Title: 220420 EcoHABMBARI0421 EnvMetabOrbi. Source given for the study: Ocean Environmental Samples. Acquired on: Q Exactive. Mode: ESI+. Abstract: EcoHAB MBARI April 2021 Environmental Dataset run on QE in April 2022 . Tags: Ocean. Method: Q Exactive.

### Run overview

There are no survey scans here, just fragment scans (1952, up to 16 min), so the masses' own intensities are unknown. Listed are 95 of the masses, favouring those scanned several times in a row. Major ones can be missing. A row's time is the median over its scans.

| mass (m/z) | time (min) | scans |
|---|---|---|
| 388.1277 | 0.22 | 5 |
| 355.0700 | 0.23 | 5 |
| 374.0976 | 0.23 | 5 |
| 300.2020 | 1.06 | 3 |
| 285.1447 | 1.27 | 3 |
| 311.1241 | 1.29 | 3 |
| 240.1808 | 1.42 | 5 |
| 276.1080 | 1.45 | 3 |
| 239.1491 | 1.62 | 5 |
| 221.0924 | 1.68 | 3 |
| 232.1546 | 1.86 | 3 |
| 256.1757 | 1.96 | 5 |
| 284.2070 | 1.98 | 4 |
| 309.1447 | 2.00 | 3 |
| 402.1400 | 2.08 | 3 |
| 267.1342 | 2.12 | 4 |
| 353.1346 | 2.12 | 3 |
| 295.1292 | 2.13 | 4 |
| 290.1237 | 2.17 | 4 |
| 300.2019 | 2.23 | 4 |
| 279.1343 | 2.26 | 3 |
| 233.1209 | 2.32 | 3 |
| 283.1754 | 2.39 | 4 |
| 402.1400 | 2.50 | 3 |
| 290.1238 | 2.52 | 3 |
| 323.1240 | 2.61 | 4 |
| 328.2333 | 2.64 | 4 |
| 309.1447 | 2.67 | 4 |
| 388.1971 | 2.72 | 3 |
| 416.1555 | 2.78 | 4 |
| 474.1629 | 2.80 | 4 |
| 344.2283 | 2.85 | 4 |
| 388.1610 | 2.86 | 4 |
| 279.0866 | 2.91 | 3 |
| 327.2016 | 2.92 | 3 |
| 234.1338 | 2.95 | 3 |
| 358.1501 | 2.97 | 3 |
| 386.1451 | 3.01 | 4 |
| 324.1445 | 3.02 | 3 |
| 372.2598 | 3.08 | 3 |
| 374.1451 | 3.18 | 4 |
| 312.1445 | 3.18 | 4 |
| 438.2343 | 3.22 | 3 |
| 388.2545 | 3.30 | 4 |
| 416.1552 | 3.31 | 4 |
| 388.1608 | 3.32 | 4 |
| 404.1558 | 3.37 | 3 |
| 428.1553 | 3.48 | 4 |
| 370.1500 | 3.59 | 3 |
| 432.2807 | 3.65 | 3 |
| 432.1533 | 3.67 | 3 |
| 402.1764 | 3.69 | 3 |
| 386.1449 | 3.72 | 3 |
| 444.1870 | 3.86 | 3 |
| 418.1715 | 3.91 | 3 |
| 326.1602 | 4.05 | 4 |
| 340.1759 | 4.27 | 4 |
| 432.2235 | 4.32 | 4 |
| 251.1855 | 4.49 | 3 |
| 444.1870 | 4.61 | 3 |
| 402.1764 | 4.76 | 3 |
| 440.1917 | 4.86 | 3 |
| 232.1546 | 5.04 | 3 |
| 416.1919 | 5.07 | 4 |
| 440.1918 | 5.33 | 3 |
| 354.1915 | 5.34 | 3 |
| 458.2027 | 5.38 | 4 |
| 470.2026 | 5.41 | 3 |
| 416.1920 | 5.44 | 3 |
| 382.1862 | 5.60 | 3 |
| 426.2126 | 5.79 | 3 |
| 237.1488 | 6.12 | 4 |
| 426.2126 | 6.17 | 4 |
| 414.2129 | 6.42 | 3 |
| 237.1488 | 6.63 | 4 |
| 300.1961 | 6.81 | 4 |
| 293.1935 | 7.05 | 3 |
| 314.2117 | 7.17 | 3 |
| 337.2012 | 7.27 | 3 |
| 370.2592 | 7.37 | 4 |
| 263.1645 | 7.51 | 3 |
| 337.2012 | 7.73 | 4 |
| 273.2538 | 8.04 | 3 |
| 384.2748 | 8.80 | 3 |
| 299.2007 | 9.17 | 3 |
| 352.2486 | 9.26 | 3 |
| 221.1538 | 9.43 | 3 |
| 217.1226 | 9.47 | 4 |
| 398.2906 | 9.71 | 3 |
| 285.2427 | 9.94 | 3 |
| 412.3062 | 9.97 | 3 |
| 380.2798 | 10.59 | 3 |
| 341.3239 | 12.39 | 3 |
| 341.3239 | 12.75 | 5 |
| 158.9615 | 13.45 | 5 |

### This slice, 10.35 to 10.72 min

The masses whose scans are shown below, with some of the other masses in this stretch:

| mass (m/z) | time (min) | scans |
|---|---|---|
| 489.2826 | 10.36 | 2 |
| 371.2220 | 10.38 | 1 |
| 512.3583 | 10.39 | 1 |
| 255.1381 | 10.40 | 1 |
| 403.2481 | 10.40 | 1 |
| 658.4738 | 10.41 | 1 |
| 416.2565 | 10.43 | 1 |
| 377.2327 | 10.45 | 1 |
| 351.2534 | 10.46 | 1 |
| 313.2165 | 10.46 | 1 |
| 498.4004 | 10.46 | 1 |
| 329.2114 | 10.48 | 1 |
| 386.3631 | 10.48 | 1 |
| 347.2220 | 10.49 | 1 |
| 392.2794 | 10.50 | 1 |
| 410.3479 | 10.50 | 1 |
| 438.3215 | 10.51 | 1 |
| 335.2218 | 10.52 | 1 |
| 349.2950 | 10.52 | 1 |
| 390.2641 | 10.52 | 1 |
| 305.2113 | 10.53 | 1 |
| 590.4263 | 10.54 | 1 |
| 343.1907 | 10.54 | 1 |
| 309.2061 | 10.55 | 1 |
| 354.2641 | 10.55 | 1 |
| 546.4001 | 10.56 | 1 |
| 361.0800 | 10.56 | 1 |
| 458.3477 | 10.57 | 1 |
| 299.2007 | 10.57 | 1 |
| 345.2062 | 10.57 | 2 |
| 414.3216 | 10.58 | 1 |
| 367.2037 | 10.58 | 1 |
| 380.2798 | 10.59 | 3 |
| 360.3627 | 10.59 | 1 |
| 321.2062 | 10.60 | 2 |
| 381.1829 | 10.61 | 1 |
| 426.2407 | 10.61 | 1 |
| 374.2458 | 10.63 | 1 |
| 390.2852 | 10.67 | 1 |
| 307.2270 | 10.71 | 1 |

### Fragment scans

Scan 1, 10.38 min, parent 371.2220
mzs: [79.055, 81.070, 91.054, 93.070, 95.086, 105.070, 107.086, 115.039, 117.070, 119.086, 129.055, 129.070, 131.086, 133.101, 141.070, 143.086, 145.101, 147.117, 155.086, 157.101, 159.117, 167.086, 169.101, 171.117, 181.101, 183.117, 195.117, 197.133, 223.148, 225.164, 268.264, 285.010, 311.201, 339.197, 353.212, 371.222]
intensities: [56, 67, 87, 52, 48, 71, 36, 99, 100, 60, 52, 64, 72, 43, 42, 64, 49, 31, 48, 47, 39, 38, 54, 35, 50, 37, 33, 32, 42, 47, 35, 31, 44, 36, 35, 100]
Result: Composition C23H31O4+; not identified further. Confidence 0.99.
Fragment ions:
  371.222 = precursor
  353.212 = C23H29O3+
  339.197 = C22H27O3+
  311.201 = C21H27O2+
  225.164 = C17H21+
  223.148 = C17H19+
  197.133 = C15H17+
  195.117 = C15H15+
  183.117 = C14H15+
  181.101 = C14H13+
  171.117 = C13H15+
  169.101 = C13H13+
  167.086 = C13H11+
  159.117 = C12H15+
  157.101 = C12H13+
  155.086 = C12H11+
  147.117 = C11H15+
  145.101 = C11H13+
  143.086 = C11H11+
  141.070 = C11H9+
  133.101 = C10H13+
  131.086 = C10H11+
  129.070 = C10H9+
  129.055 = C6H9O3+
  119.086 = C9H11+
  117.070 = C9H9+
  115.039 = C5H7O3+
  107.086 = C8H11+
  105.070 = C8H9+
  95.086 = C7H11+
  93.070 = C7H9+
  91.054 = C7H7+
  81.070 = C6H9+
  79.055 = C6H7+

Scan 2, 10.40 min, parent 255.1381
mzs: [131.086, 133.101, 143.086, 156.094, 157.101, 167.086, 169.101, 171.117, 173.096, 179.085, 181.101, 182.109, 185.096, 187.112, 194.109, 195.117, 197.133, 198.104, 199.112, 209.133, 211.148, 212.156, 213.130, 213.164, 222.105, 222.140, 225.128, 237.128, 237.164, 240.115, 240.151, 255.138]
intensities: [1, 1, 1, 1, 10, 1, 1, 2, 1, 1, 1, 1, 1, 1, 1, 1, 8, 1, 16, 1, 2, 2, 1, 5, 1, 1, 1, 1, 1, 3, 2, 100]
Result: Composition C17H19O2+; not identified further. Confidence 0.99.
Fragment ions:
  255.138 = precursor
  240.115 = C16H16O2+•
  237.128 = C17H17O+
  211.148 = C16H19+
  209.133 = C16H17+
  199.112 = C14H15O+
  197.133 = C15H17+
  195.117 = C15H15+
  187.112 = C13H15O+
  181.101 = C14H13+
  173.096 = C12H13O+
  171.117 = C13H15+
  169.101 = C13H13+
  167.086 = C13H11+
  157.101 = C12H13+
  133.101 = C10H13+
  131.086 = C10H11+

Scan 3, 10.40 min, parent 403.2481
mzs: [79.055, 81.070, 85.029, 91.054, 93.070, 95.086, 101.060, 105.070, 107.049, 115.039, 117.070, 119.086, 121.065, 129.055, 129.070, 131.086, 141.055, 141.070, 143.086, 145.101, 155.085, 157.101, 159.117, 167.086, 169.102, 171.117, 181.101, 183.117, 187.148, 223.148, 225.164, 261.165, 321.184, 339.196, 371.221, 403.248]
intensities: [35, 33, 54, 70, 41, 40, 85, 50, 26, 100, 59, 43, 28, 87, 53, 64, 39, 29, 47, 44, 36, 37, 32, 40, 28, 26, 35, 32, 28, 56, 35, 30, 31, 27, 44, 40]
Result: Composition C24H35O5+; not identified further. Confidence 0.98.
Fragment ions:
  403.248 = precursor
  371.221 = C23H31O4+
  339.196 = C22H27O3+
  225.164 = C17H21+
  223.148 = C17H19+
  187.148 = C14H19+
  183.117 = C14H15+
  181.101 = C14H13+
  171.117 = C13H15+
  169.102 = C13H13+
  167.086 = C13H11+
  159.117 = C12H15+
  157.101 = C12H13+
  155.085 = C12H11+
  145.101 = C11H13+
  143.086 = C11H11+
  141.070 = C11H9+
  141.055 = C7H9O3+
  131.086 = C10H11+
  129.070 = C10H9+
  129.055 = C6H9O3+
  121.065 = C8H9O+
  119.086 = C9H11+
  117.070 = C9H9+
  115.039 = C5H7O3+
  107.049 = C7H7O+
  105.070 = C8H9+
  101.060 = C5H9O2+
  95.086 = C7H11+
  93.070 = C7H9+
  91.054 = C7H7+
  85.029 = C4H5O2+
  81.070 = C6H9+
  79.055 = C6H7+

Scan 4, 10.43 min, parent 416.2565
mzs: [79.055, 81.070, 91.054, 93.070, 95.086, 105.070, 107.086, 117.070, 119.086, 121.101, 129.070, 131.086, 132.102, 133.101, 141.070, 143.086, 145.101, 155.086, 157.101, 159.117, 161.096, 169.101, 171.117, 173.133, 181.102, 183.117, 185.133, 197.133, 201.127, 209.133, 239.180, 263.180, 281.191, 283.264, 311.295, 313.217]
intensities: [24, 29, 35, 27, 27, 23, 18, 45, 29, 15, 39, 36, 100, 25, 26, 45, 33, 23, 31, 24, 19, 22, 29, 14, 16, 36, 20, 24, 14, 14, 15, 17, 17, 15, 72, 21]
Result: Low-mass fragments fit 173.133 C13H17+, 171.117 C13H15+, 169.101 C13H13+, 159.117 C12H15+, 157.101 C12H13+, 155.086 C12H11+, 145.101 C11H13+, 143.086 C11H11+, 141.070 C11H9+, 133.101 C10H13+, 132.102 C6H14NO2+, 131.086 C10H11+, 129.070 C10H9+, 121.101 C9H13+, 119.086 C9H11+, 117.070 C9H9+, 107.086 C8H11+, 105.070 C8H9+, 95.086 C7H11+, 93.070 C7H9+, 91.054 C7H7+, 81.070 C6H9+, 79.055 C6H7+. Candidate ion formulas, none certain: C21H39NO5P+ 0.29. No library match.

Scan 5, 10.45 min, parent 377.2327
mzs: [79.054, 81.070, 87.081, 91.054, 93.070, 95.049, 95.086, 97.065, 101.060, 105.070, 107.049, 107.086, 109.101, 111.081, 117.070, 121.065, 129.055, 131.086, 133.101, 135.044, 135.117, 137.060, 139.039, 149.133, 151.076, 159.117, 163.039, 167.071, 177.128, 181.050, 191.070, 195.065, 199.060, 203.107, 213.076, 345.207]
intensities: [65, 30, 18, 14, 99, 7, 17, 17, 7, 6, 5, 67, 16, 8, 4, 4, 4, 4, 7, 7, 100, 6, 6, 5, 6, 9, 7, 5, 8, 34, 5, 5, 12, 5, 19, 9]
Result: Composition C22H33O5+; not identified further. Confidence 1.00.
Fragment ions:
  345.207 = C21H29O4+
  213.076 = C10H13O5+
  203.107 = C13H15O2+
  199.060 = C9H11O5+
  195.065 = C10H11O4+
  191.070 = C11H11O3+
  181.050 = C9H9O4+
  177.128 = C12H17O+
  167.071 = C9H11O3+
  163.039 = C9H7O3+
  159.117 = C12H15+
  151.076 = C9H11O2+
  149.133 = C11H17+
  139.039 = C7H7O3+
  137.060 = C8H9O2+
  135.117 = C10H15+
  135.044 = C8H7O2+
  133.101 = C10H13+
  131.086 = C10H11+
  129.055 = C6H9O3+
  121.065 = C8H9O+
  117.070 = C9H9+
  111.081 = C7H11O+
  109.101 = C8H13+
  107.086 = C8H11+
  107.049 = C7H7O+
  105.070 = C8H9+
  101.060 = C5H9O2+
  97.065 = C6H9O+
  95.086 = C7H11+
  95.049 = C6H7O+
  93.070 = C7H9+
  91.054 = C7H7+
  87.081 = C5H11O+
  81.070 = C6H9+
  79.054 = C6H7+

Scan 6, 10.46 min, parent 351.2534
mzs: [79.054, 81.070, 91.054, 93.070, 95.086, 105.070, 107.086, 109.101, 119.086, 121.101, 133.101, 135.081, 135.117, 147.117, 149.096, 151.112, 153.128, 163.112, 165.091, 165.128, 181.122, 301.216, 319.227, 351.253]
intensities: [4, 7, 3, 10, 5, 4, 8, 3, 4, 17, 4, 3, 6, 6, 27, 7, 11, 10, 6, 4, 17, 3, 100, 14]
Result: Likely formula C21H34O4 ([M+H]+, ion C21H35O4+). Confidence 0.75.
Fragment ions:
  351.253 = precursor
  319.227 = C20H31O3+
  181.122 = C11H17O2+
  165.091 = C10H13O2+
  163.112 = C11H15O+
  153.128 = C10H17O+
  151.112 = C10H15O+
  149.096 = C10H13O+
  147.117 = C11H15+
  135.117 = C10H15+
  121.101 = C9H13+
  107.086 = C8H11+
  95.086 = C7H11+
  93.070 = C7H9+
  81.070 = C6H9+

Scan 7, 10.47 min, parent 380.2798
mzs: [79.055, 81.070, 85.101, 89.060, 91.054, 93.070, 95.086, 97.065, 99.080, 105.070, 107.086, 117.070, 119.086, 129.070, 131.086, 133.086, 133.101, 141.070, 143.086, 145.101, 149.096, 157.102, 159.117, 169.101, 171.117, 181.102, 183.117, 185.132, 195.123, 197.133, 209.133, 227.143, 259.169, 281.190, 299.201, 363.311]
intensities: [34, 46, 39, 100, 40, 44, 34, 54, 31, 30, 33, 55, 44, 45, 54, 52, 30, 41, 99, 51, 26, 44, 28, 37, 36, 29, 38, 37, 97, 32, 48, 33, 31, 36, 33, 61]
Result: Likely formula C22H34O4 ([M+NH4]+, ion C22H38NO4+). Confidence 0.84.
Fragment ions:
  299.201 = C20H27O2+
  281.190 = C20H25O+
  209.133 = C16H17+
  197.133 = C15H17+
  185.132 = C14H17+
  183.117 = C14H15+
  181.102 = C14H13+
  171.117 = C13H15+
  169.101 = C13H13+
  159.117 = C12H15+
  157.102 = C12H13+
  149.096 = C10H13O+
  145.101 = C11H13+
  143.086 = C11H11+
  141.070 = C11H9+
  133.101 = C10H13+
  131.086 = C10H11+
  129.070 = C10H9+
  119.086 = C9H11+
  117.070 = C9H9+
  107.086 = C8H11+
  105.070 = C8H9+
  99.080 = C6H11O+
  97.065 = C6H9O+
  95.086 = C7H11+
  93.070 = C7H9+
  91.054 = C7H7+
  85.101 = C6H13+
  81.070 = C6H9+
  79.055 = C6H7+

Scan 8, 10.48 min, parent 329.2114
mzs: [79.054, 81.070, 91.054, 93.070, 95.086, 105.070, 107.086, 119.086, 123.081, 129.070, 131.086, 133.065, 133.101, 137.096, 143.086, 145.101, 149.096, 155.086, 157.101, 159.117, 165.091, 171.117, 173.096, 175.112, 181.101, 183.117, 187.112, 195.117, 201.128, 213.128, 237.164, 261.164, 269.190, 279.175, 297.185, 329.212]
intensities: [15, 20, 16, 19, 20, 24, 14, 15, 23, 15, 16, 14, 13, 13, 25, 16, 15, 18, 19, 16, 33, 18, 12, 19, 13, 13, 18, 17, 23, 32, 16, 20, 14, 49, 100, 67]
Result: Composition C21H29O3+; not identified further. Confidence 1.00.
Fragment ions:
  329.212 = precursor
  297.185 = C20H25O2+
  279.175 = C20H23O+
  269.190 = C19H25O+
  261.164 = C20H21+
  237.164 = C18H21+
  213.128 = C15H17O+
  201.128 = C14H17O+
  195.117 = C15H15+
  187.112 = C13H15O+
  183.117 = C14H15+
  181.101 = C14H13+
  175.112 = C12H15O+
  173.096 = C12H13O+
  171.117 = C13H15+
  165.091 = C10H13O2+
  159.117 = C12H15+
  157.101 = C12H13+
  155.086 = C12H11+
  149.096 = C10H13O+
  145.101 = C11H13+
  143.086 = C11H11+
  137.096 = C9H13O+
  133.101 = C10H13+
  133.065 = C9H9O+
  131.086 = C10H11+
  129.070 = C10H9+
  123.081 = C8H11O+
  119.086 = C9H11+
  107.086 = C8H11+
  105.070 = C8H9+
  95.086 = C7H11+
  93.070 = C7H9+
  91.054 = C7H7+
  81.070 = C6H9+
  79.054 = C6H7+

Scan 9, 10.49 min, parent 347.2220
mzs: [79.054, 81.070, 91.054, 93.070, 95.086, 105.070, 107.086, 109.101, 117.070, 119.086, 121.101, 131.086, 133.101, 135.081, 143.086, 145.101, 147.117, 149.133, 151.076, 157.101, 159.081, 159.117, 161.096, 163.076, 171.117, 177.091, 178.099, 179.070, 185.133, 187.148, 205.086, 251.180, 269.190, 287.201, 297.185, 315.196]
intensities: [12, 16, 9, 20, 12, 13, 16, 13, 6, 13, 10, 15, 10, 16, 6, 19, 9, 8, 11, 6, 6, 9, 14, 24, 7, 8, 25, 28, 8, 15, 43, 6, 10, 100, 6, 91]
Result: Composition C21H31O4+; not identified further. Confidence 1.00.
Fragment ions:
  315.196 = C20H27O3+
  297.185 = C20H25O2+
  287.201 = C19H27O2+
  269.190 = C19H25O+
  251.180 = C19H23+
  205.086 = C12H13O3+
  187.148 = C14H19+
  185.133 = C14H17+
  179.070 = C10H11O3+
  178.099 = C11H14O2+•
  177.091 = C11H13O2+
  171.117 = C13H15+
  163.076 = C10H11O2+
  161.096 = C11H13O+
  159.117 = C12H15+
  159.081 = C11H11O+
  157.101 = C12H13+
  151.076 = C9H11O2+
  149.133 = C11H17+
  147.117 = C11H15+
  145.101 = C11H13+
  143.086 = C11H11+
  135.081 = C9H11O+
  133.101 = C10H13+
  131.086 = C10H11+
  121.101 = C9H13+
  119.086 = C9H11+
  117.070 = C9H9+
  109.101 = C8H13+
  107.086 = C8H11+
  105.070 = C8H9+
  95.086 = C7H11+
  93.070 = C7H9+
  91.054 = C7H7+
  81.070 = C6H9+
  79.054 = C6H7+

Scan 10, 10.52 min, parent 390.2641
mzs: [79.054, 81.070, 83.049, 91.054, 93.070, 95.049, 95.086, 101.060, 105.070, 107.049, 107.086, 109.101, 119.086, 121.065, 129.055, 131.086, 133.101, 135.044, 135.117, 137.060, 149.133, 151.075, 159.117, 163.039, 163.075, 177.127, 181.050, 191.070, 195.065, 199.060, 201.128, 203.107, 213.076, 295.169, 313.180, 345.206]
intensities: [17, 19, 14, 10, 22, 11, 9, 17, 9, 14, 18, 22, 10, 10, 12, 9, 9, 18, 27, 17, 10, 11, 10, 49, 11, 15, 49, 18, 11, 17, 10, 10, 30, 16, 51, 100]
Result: Best ion formula, uncertain: C23H36NO4+. Confidence 0.52.
Fragment ions:
  345.206 = C21H29O4+
  313.180 = C20H25O3+
  295.169 = C20H23O2+
  203.107 = C13H15O2+
  201.128 = C14H17O+
  195.065 = C10H11O4+
  191.070 = C11H11O3+
  181.050 = C9H9O4+
  177.127 = C12H17O+
  163.075 = C10H11O2+
  163.039 = C9H7O3+
  159.117 = C12H15+
  151.075 = C9H11O2+
  149.133 = C11H17+
  137.060 = C8H9O2+
  135.117 = C10H15+
  135.044 = C8H7O2+
  133.101 = C10H13+
  131.086 = C10H11+
  129.055 = C6H9O3+
  121.065 = C8H9O+
  119.086 = C9H11+
  109.101 = C8H13+
  107.086 = C8H11+
  107.049 = C7H7O+
  105.070 = C8H9+
  101.060 = C5H9O2+
  95.086 = C7H11+
  95.049 = C6H7O+
  93.070 = C7H9+
  91.054 = C7H7+
  83.049 = C5H7O+
  81.070 = C6H9+
  79.054 = C6H7+

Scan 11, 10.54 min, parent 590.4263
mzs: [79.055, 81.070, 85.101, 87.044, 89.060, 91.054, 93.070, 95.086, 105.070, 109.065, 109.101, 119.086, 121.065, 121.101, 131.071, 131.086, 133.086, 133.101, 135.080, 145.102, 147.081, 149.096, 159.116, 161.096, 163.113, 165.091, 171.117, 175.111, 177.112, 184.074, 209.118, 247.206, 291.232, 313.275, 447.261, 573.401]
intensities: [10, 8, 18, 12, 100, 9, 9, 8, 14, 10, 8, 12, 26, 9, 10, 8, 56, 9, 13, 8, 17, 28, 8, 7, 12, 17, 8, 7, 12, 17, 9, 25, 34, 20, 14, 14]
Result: Tentatively CCCCCCCCCc1ccc(OCCOCCOCCOCCOCCOCCOCCOCCO)cc1 or a related isomer (C31H56O9, [M+NH4]+). Confidence 0.51. Class: Phenol ethers.
Fragment ions:
  573.401 = C31H57O9+
  291.232 = C19H31O2+
  247.206 = C17H27O+
  209.118 = C12H17O3+
  175.111 = C12H15O+
  171.117 = C13H15+
  165.091 = C10H13O2+
  163.113 = C11H15O+
  161.096 = C11H13O+
  159.116 = C12H15+
  149.096 = C10H13O+
  147.081 = C10H11O+
  145.102 = C11H13+
  135.080 = C9H11O+
  133.101 = C10H13+
  131.086 = C10H11+
  131.071 = C6H11O3+
  121.101 = C9H13+
  121.065 = C8H9O+
  119.086 = C9H11+
  109.101 = C8H13+
  109.065 = C7H9O+
  105.070 = C8H9+
  95.086 = C7H11+
  93.070 = C7H9+
  91.054 = C7H7+
  87.044 = C4H7O2+
  85.101 = C6H13+
  81.070 = C6H9+
  79.055 = C6H7+
Structure candidates for C31H56O9 [M+NH4]+, most likely first:
  CCCCCCCCCc1ccc(OCCOCCOCCOCCOCCOCCOCCOCCO)cc1, p=0.30
  CCCCCCC(C)(C)c1ccc(OCCOCCOCCOCCOCCOCCOCCOCCO)cc1, p=0.20
  not listed, p=0.50

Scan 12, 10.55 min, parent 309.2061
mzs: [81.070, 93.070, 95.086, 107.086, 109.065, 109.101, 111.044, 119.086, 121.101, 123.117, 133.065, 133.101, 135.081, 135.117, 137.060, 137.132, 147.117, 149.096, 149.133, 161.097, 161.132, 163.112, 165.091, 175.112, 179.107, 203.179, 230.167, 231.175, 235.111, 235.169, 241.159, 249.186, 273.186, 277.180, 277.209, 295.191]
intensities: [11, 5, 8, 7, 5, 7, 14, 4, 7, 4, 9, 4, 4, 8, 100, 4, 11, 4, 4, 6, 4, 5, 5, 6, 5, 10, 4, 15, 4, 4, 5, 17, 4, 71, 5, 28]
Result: Likely formula C18H28O4 ([M+H]+, ion C18H29O4+). Confidence 0.80.
Fragment ions:
  295.191 = C17H27O4+
  277.180 = C17H25O3+
  273.186 = C18H25O2+
  249.186 = C16H25O2+
  241.159 = C17H21O+
  231.175 = C16H23O+
  203.179 = C15H23+
  179.107 = C11H15O2+
  175.112 = C12H15O+
  165.091 = C10H13O2+
  163.112 = C11H15O+
  161.097 = C11H13O+
  149.096 = C10H13O+
  147.117 = C11H15+
  137.060 = C8H9O2+
  135.117 = C10H15+
  135.081 = C9H11O+
  133.101 = C10H13+
  133.065 = C9H9O+
  123.117 = C9H15+
  121.101 = C9H13+
  119.086 = C9H11+
  111.044 = C6H7O2+
  109.101 = C8H13+
  109.065 = C7H9O+
  107.086 = C8H11+
  95.086 = C7H11+
  93.070 = C7H9+
  81.070 = C6H9+

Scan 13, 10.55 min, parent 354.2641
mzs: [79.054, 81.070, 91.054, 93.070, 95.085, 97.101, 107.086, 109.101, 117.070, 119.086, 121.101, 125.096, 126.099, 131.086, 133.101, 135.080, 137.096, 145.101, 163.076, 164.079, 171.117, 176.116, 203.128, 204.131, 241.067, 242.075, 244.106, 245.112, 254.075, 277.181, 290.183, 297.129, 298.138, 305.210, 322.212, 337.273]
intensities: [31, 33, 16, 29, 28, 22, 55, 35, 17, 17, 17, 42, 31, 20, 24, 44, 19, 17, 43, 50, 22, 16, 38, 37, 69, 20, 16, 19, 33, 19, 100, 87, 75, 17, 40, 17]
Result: Likely formula C20H32O4 ([M+NH4]+, ion C20H36NO4+).

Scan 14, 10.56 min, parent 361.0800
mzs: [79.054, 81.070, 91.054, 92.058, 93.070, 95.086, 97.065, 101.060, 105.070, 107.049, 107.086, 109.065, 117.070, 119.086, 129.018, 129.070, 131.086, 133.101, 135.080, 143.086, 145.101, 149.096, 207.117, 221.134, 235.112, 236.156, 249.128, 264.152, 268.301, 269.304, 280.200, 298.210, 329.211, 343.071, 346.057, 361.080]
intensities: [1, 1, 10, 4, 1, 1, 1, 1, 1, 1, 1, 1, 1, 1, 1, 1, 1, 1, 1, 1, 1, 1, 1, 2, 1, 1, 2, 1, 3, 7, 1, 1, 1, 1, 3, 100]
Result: Low-mass fragments fit 149.096 C10H13O+, 145.101 C11H13+, 143.086 C11H11+, 135.080 C9H11O+, 133.101 C10H13+, 131.086 C10H11+, 129.070 C10H9+, 129.018 C5H5O4+, 119.086 C9H11+, 117.070 C9H9+, 109.065 C7H9O+, 107.086 C8H11+, 107.049 C7H7O+, 105.070 C8H9+, 101.060 C5H9O2+, 97.065 C6H9O+, 95.086 C7H11+, 93.070 C7H9+, 91.054 C7H7+, 81.070 C6H9+, 79.054 C6H7+. No confident formula. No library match.

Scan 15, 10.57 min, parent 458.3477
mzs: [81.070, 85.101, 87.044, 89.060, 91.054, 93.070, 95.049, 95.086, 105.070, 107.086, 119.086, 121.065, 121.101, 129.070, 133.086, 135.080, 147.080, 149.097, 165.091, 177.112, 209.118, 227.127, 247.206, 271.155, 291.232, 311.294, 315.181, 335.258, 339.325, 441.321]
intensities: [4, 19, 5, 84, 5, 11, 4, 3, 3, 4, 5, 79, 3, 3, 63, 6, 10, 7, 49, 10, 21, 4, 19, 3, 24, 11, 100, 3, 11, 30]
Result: Likely formula C25H44O6 ([M+NH4]+, ion C25H48NO6+). Confidence 0.99. Class: Benzene and substituted derivatives.
Fragment ions:
  441.321 = C25H45O6+
  315.181 = C16H27O6+
  311.294 = C20H39O2+
  247.206 = C17H27O+
  227.127 = C12H19O4+
  209.118 = C12H17O3+
  165.091 = C10H13O2+
  149.097 = C10H13O+
  147.080 = C10H11O+
  135.080 = C9H11O+
  121.065 = C8H9O+
  119.086 = C9H11+
  93.070 = C7H9+
  91.054 = C7H7+
  87.044 = C4H7O2+
  85.101 = C6H13+
  81.070 = C6H9+
Structure candidates for C25H44O6 [M+NH4]+, most likely first:
  CCCCCCC(C)(C)c1ccc(OCCOCCOCCOCCOCCO)cc1, p=0.28
  CCCCCCCCCc1ccc(OCCOCCOCCOCCOCCO)cc1, p=0.14
  not listed, p=0.58

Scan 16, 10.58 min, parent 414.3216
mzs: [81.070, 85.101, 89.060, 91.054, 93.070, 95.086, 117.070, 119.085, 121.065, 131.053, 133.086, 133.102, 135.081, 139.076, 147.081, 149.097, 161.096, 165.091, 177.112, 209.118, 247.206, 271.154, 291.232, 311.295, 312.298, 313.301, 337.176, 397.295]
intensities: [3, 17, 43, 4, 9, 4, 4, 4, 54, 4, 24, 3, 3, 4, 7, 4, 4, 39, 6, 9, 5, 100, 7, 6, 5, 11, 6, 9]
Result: Likely formula C23H40O5 ([M+NH4]+, ion C23H44NO5+). Confidence 0.97.
Fragment ions:
  397.295 = C23H41O5+
  311.295 = C20H39O2+
  271.154 = C14H23O5+
  209.118 = C12H17O3+
  165.091 = C10H13O2+
  147.081 = C10H11O+
  139.076 = C8H11O2+
  121.065 = C8H9O+
  119.085 = C9H11+
  95.086 = C7H11+
  93.070 = C7H9+
  85.101 = C6H13+

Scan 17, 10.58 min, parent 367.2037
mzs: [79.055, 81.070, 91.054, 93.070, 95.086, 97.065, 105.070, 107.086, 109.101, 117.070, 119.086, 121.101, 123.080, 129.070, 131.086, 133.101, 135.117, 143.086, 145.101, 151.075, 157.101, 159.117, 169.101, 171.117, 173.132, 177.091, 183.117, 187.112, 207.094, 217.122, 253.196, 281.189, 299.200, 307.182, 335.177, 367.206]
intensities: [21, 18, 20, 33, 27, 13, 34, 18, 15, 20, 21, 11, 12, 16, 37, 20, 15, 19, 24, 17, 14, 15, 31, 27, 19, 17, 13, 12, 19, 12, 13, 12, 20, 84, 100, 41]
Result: Neutral losses: CH4O to 335.177, C2H4O2 to 307.182. Low-mass fragments fit 173.132 C13H17+, 171.117 C13H15+, 169.101 C13H13+, 159.117 C12H15+, 157.101 C12H13+, 145.101 C11H13+, 143.086 C11H11+, 135.117 C10H15+, 133.101 C10H13+, 131.086 C10H11+, 129.070 C10H9+, 123.080 C8H11O+, 121.101 C9H13+, 119.086 C9H11+, 117.070 C9H9+, 109.101 C8H13+, 107.086 C8H11+, 105.070 C8H9+, 97.065 C6H9O+, 95.086 C7H11+, 93.070 C7H9+, 91.054 C7H7+, 81.070 C6H9+, 79.055 C6H7+. Candidate ion formulas, none certain: C20H32O4P+ 0.28. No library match.

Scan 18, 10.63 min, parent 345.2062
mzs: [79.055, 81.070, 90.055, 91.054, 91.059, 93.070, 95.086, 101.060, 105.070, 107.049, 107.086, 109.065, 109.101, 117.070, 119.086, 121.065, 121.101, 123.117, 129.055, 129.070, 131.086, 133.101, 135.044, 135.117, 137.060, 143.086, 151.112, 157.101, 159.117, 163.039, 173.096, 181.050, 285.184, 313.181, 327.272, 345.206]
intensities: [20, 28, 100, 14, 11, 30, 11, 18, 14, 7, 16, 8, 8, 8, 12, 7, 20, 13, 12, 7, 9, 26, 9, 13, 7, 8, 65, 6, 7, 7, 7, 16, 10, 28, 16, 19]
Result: Best ion formula, uncertain: C21H29O4+. Confidence 0.77.
Fragment ions:
  345.206 = precursor
  285.184 = C19H25O2+
  181.050 = C9H9O4+
  173.096 = C12H13O+
  163.039 = C9H7O3+
  159.117 = C12H15+
  157.101 = C12H13+
  151.112 = C10H15O+
  143.086 = C11H11+
  137.060 = C8H9O2+
  135.117 = C10H15+
  135.044 = C8H7O2+
  133.101 = C10H13+
  131.086 = C10H11+
  129.070 = C10H9+
  129.055 = C6H9O3+
  123.117 = C9H15+
  121.101 = C9H13+
  121.065 = C8H9O+
  119.086 = C9H11+
  117.070 = C9H9+
  109.101 = C8H13+
  109.065 = C7H9O+
  107.086 = C8H11+
  107.049 = C7H7O+
  105.070 = C8H9+
  101.060 = C5H9O2+
  95.086 = C7H11+
  93.070 = C7H9+
  91.054 = C7H7+
  81.070 = C6H9+
  79.055 = C6H7+

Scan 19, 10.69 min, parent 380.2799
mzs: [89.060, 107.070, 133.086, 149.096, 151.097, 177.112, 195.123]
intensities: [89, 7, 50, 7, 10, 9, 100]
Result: Best ion formula, uncertain: C22H38NO4+. Confidence 0.67.
Fragment ions:
  151.097 = C6H15O4+
  149.096 = C10H13O+
  107.070 = C4H11O3+

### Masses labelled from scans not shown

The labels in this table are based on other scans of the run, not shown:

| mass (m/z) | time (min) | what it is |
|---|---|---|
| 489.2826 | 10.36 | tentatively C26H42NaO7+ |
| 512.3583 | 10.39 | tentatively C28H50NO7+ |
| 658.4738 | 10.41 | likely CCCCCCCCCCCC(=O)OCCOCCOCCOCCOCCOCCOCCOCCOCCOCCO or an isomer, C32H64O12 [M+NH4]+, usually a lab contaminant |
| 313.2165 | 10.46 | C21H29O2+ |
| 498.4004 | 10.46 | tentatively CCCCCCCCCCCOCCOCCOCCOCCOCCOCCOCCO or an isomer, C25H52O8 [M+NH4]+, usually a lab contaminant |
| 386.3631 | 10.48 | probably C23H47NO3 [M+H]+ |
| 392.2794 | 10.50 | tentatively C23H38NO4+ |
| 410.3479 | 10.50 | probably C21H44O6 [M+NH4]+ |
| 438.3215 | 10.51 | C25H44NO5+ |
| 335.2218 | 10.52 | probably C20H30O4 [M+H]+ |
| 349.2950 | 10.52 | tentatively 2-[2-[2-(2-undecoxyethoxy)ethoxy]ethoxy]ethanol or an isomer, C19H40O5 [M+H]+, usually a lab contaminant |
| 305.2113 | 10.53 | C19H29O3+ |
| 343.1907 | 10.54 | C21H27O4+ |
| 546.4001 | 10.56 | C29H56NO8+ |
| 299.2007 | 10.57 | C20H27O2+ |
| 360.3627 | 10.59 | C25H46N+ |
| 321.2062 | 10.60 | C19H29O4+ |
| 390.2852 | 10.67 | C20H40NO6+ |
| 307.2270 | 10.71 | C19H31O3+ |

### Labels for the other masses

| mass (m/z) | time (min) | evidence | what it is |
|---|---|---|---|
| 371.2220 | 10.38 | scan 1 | C23H31O4+ |
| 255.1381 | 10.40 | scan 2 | C17H19O2+ |
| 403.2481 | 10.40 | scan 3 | C24H35O5+ |
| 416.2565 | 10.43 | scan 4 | not assigned |
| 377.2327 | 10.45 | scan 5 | C22H33O5+ |
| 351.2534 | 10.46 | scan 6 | probably C21H34O4 [M+H]+ |
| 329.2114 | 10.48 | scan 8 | C21H29O3+ |
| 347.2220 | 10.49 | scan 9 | C21H31O4+ |
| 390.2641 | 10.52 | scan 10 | tentatively C23H36NO4+ |
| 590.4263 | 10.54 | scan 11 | tentatively CCCCCCCCCc1ccc(OCCOCCOCCOCCOCCOCCOCCOCCO)cc1 or an isomer, C31H56O9 [M+NH4]+, usually a lab contaminant |
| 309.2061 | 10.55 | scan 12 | probably C18H28O4 [M+H]+ |
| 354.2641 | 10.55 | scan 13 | probably C20H32O4 [M+NH4]+ |
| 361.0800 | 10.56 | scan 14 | not assigned |
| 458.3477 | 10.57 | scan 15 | probably C25H44O6 [M+NH4]+ |
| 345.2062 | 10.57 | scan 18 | tentatively C21H29O4+ |
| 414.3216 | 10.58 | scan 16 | probably C23H40O5 [M+NH4]+ |
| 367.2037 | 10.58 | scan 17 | not assigned |
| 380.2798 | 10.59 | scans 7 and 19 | probably C22H34O4 [M+NH4]+ |
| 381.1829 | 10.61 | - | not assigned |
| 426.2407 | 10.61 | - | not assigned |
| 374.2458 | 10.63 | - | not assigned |